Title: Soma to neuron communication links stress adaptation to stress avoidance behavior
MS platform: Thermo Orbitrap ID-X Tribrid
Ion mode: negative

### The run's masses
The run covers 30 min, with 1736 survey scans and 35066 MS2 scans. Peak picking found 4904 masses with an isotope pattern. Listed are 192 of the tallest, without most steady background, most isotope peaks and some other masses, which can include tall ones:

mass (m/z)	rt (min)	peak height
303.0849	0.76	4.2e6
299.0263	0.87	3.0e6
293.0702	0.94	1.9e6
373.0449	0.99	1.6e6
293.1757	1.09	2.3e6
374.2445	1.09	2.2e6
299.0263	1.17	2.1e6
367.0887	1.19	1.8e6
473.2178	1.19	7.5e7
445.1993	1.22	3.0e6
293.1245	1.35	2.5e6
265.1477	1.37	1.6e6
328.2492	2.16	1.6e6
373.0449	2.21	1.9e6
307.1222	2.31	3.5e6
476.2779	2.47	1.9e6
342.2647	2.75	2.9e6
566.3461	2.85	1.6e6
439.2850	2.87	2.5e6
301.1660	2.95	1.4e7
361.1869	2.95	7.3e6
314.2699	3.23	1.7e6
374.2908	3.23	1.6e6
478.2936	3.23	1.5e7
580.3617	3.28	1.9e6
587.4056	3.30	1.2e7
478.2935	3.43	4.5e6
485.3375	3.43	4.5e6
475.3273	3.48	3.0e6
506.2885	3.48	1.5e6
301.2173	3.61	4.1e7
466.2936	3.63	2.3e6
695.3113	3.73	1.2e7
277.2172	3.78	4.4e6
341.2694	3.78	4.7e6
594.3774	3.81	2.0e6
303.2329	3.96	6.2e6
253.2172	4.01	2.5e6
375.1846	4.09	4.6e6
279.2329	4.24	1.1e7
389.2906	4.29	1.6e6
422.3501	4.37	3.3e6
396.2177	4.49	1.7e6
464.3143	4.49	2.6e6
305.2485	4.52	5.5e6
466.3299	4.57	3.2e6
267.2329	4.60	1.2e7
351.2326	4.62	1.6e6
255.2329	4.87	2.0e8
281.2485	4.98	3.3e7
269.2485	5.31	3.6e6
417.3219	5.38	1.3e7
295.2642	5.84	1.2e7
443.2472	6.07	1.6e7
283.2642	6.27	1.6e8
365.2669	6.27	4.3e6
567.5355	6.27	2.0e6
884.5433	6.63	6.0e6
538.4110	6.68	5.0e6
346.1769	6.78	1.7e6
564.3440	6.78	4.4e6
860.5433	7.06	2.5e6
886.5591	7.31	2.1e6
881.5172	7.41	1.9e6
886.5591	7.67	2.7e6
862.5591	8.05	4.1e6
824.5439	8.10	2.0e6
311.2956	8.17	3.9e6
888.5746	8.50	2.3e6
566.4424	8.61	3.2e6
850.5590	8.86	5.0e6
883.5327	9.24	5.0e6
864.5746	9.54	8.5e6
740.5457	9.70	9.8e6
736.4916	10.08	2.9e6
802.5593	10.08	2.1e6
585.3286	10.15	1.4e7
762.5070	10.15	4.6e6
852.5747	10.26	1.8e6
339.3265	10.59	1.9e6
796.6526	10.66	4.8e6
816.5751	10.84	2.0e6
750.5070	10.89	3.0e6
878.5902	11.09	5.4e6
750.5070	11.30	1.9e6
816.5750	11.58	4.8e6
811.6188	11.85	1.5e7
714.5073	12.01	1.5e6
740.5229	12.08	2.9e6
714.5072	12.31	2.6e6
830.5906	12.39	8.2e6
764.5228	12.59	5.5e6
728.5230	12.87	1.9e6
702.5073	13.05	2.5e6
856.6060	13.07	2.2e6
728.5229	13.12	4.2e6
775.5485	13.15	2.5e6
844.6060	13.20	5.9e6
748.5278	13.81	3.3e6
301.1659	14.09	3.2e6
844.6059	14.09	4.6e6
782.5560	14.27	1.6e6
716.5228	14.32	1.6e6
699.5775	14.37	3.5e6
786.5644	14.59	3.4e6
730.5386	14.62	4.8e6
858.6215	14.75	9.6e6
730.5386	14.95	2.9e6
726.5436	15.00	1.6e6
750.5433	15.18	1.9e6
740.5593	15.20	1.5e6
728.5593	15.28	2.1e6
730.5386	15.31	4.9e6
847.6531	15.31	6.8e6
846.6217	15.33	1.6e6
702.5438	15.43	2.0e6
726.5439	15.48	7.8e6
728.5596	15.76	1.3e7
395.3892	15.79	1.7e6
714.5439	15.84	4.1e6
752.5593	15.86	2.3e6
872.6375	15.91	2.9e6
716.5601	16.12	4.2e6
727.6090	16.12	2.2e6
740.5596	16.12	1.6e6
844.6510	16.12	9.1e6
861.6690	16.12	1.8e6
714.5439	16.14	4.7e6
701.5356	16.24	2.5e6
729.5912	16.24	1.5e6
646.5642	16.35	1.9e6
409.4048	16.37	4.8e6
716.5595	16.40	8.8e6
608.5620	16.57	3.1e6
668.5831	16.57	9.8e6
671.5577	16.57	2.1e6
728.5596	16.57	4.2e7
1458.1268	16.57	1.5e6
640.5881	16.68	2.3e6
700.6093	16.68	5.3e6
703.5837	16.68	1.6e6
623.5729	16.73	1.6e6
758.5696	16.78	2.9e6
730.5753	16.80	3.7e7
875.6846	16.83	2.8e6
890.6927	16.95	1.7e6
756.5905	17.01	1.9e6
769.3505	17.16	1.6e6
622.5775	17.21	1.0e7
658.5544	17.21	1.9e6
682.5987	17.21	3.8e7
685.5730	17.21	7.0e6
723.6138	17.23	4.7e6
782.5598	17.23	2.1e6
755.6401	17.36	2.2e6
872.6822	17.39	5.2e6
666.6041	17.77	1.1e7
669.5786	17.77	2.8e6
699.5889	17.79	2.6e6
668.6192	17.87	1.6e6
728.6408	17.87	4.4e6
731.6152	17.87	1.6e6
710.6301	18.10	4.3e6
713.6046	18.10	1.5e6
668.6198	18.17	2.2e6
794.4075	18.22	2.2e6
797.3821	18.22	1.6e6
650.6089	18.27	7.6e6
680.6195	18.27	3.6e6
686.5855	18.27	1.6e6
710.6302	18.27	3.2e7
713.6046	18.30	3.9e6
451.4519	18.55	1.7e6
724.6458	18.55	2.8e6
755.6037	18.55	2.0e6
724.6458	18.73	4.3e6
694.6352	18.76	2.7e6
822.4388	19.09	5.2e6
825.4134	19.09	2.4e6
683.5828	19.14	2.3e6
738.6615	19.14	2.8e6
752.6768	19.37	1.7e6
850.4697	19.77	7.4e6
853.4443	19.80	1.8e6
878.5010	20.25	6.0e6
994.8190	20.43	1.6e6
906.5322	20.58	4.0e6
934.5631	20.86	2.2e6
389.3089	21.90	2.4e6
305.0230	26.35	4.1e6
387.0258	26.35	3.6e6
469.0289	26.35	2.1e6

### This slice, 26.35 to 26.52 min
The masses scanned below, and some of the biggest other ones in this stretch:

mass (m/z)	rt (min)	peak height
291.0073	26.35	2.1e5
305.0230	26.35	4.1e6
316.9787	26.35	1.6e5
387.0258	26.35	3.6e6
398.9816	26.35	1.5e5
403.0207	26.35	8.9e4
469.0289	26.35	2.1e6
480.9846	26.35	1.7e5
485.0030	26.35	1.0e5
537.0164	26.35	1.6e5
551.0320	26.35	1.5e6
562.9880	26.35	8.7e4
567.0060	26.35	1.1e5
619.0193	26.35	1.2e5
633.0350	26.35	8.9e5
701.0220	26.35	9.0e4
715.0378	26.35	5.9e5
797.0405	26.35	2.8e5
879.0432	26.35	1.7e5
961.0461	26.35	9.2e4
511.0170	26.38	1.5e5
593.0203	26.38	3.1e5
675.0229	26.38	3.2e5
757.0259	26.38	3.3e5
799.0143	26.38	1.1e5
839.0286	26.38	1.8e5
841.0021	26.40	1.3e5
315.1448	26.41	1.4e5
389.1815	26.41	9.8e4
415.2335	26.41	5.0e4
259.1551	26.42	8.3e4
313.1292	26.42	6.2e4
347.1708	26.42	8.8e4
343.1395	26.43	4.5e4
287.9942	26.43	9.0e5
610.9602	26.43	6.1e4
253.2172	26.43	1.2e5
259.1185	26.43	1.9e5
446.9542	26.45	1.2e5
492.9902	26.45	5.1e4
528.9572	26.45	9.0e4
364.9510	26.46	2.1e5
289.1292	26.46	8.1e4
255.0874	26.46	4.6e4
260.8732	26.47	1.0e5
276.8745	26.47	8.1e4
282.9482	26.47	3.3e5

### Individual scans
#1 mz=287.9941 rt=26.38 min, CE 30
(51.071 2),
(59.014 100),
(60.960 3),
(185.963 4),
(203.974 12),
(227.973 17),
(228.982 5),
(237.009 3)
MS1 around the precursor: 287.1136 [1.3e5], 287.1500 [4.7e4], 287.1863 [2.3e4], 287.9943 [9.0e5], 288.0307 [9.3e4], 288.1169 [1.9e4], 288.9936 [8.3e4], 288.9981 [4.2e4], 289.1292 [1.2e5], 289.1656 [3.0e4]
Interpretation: Losses from the precursor: C2H4O2 to 227.973. Ion formula probably C11H5F3NO3S-. May be an in-source fragment.

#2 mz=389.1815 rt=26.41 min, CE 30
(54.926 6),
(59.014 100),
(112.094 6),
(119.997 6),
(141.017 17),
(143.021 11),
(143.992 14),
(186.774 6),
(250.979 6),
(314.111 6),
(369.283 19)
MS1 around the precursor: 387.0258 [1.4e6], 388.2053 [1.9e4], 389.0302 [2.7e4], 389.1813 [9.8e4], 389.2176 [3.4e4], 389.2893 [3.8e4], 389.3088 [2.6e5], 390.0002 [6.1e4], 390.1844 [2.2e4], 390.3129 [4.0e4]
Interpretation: Ion formula probably C18H29O9-. A better scan would help confirm this. The spectrum may be mixed.

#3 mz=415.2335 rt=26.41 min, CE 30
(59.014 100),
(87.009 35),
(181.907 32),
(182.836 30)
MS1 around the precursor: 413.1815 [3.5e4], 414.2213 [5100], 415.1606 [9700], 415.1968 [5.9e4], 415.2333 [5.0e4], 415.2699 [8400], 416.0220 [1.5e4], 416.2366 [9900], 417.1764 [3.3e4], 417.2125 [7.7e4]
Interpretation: Fragments: 87.009 C3H3O3-, 59.014 C2H3O2-. Ion formula probably C21H35O8-. The spectrum may be mixed.

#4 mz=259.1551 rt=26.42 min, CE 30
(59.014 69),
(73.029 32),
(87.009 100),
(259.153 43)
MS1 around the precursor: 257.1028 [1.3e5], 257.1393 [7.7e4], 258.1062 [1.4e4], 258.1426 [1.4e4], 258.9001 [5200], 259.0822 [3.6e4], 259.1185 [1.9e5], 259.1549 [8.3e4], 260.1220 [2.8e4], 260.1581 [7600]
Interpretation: Assigned ions: 87.009 C3H3O3-, 73.029 C3H5O2-, 59.014 C2H3O2-. The ion is C13H23O5-.

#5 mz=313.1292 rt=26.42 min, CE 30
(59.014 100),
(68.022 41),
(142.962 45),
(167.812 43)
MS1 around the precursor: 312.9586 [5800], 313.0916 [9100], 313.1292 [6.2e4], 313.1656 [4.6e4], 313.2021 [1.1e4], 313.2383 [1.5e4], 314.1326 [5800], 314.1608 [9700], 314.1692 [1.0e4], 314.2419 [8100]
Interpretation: Ion formula probably C15H21O7-. A better scan would help confirm this. The spectrum may be mixed.

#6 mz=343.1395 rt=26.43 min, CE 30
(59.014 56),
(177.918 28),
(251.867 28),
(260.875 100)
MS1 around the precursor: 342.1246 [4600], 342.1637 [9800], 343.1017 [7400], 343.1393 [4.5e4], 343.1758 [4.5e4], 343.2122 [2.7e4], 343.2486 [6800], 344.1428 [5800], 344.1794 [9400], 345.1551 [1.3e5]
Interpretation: Ion formula probably C16H23O8-. A better scan would help confirm this. Much of the strong signal is not assigned to this ion. The spectrum may be mixed.

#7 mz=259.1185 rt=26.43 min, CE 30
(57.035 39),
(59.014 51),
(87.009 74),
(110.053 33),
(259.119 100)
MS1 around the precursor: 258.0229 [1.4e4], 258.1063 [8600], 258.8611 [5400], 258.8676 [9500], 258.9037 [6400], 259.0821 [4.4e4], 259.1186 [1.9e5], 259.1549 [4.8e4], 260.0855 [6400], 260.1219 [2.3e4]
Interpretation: Peaks explained: 87.009 C3H3O3-, 59.014 C2H3O2-, 57.035 C3H5O-. The ion is C12H19O6-.

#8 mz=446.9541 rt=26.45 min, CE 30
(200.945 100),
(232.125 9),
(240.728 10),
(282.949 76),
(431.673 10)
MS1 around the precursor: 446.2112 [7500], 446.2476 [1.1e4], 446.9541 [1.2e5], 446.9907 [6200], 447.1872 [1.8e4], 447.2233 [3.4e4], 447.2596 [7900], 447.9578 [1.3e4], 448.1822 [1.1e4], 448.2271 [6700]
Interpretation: Reads as inorganic or metal-containing ion.

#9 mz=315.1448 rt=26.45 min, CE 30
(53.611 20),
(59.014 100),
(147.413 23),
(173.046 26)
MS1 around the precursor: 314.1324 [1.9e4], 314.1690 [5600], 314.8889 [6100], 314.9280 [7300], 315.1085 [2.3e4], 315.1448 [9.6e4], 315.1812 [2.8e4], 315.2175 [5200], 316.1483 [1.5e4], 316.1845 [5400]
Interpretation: Ion formula probably C15H23O7-. A better scan would help confirm this.

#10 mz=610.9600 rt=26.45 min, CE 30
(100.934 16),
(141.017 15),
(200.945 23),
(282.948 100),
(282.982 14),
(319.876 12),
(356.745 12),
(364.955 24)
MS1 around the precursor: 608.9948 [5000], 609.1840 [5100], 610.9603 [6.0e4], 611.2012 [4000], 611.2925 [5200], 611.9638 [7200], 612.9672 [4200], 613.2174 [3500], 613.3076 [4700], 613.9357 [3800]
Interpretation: Reads as inorganic or metal-containing ion.

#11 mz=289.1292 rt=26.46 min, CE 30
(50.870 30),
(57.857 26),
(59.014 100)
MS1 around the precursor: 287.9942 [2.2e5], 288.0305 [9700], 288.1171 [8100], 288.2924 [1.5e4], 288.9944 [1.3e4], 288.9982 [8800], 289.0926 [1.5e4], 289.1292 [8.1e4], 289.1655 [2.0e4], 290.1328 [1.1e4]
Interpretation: The ion is C13H21O7-. A better scan would help confirm this.

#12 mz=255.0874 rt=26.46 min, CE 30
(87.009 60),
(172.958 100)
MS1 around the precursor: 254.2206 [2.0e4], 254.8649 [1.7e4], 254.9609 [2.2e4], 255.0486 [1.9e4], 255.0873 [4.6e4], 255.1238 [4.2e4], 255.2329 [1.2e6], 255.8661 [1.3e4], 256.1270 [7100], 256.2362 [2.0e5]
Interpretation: Ion formula probably C12H15O6-. A better scan would help confirm this. The spectrum may be mixed.

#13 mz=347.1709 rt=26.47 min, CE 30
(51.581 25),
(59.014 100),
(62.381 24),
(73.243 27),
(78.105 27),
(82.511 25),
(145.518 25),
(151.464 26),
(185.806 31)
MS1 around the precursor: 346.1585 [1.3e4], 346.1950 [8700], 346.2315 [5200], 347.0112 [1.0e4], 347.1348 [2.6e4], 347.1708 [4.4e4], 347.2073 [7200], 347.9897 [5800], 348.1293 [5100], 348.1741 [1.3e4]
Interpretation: The ion is C16H27O8-. Much of the strong signal is not assigned to this ion.

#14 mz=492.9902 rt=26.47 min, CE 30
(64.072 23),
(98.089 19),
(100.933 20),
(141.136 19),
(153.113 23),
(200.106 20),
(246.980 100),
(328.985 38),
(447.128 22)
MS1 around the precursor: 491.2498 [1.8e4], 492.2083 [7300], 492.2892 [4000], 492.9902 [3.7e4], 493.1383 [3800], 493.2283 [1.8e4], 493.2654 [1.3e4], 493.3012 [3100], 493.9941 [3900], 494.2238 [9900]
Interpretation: Reads as inorganic or metal-containing ion. A better scan would help confirm this. The spectrum may be mixed.

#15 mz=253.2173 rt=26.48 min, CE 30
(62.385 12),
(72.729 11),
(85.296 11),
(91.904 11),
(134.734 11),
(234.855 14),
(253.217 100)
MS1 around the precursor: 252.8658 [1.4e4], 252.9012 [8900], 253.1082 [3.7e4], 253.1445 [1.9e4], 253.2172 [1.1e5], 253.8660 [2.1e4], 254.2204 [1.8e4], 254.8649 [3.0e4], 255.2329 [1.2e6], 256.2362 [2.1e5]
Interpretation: The ion is C16H29O2-. A better scan would help confirm this. The spectrum may be mixed.

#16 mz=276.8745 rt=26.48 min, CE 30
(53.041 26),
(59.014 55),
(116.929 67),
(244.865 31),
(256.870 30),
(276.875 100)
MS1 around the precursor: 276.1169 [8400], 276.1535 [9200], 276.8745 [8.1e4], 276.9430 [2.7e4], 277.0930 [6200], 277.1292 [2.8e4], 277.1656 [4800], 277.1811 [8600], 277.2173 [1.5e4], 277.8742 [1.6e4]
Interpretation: Reads as inorganic or metal-containing ion. The spectrum may be mixed.

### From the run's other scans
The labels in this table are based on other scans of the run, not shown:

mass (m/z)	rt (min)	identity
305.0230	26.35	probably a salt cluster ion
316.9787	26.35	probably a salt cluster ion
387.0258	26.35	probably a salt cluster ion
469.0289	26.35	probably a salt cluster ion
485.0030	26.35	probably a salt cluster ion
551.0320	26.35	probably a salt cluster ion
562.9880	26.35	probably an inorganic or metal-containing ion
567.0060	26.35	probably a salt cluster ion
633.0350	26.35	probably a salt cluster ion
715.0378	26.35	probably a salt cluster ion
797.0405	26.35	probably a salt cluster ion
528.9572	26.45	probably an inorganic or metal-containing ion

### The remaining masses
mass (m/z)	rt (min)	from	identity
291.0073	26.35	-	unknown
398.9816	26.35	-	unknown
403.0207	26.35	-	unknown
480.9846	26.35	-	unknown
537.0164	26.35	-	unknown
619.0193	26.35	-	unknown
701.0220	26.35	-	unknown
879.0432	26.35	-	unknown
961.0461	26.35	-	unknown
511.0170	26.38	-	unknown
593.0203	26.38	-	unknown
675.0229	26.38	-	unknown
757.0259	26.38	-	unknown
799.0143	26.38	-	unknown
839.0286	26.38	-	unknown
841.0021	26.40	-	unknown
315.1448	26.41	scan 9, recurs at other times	tentatively C15H23O7- (perhaps background, or a peak's tail)
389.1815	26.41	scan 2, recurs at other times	tentatively C18H29O9- (the spectrum may be mixed) (perhaps background, or a peak's tail)
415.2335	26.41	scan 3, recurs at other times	tentatively C21H35O8- (the spectrum may be mixed) (perhaps background, or a peak's tail)
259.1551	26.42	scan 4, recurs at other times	C13H23O5- (perhaps background, or a peak's tail)
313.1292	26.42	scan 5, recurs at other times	tentatively C15H21O7- (the spectrum may be mixed) (perhaps background, or a peak's tail)
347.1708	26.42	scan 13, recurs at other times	probably C16H27O8- (the spectrum may be mixed) (perhaps background, or a peak's tail)
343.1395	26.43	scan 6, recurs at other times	tentatively C16H23O8- (the spectrum may be mixed) (perhaps background, or a peak's tail)
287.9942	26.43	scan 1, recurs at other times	tentatively C11H5F3NO3S- (perhaps background, or a peak's tail)
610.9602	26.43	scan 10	probably an inorganic or metal-containing ion
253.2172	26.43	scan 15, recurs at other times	probably C16H29O2- (the spectrum may be mixed) (perhaps background, or a peak's tail)
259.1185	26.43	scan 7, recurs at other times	C12H19O6- (perhaps background, or a peak's tail)
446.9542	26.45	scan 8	probably an inorganic or metal-containing ion
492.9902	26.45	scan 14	probably an inorganic or metal-containing ion
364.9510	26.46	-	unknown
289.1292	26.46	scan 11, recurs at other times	probably C13H21O7- (perhaps background, or a peak's tail)
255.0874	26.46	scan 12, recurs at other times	tentatively C12H15O6- (the spectrum may be mixed) (perhaps background, or a peak's tail)
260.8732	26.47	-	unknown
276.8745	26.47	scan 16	probably an inorganic or metal-containing ion
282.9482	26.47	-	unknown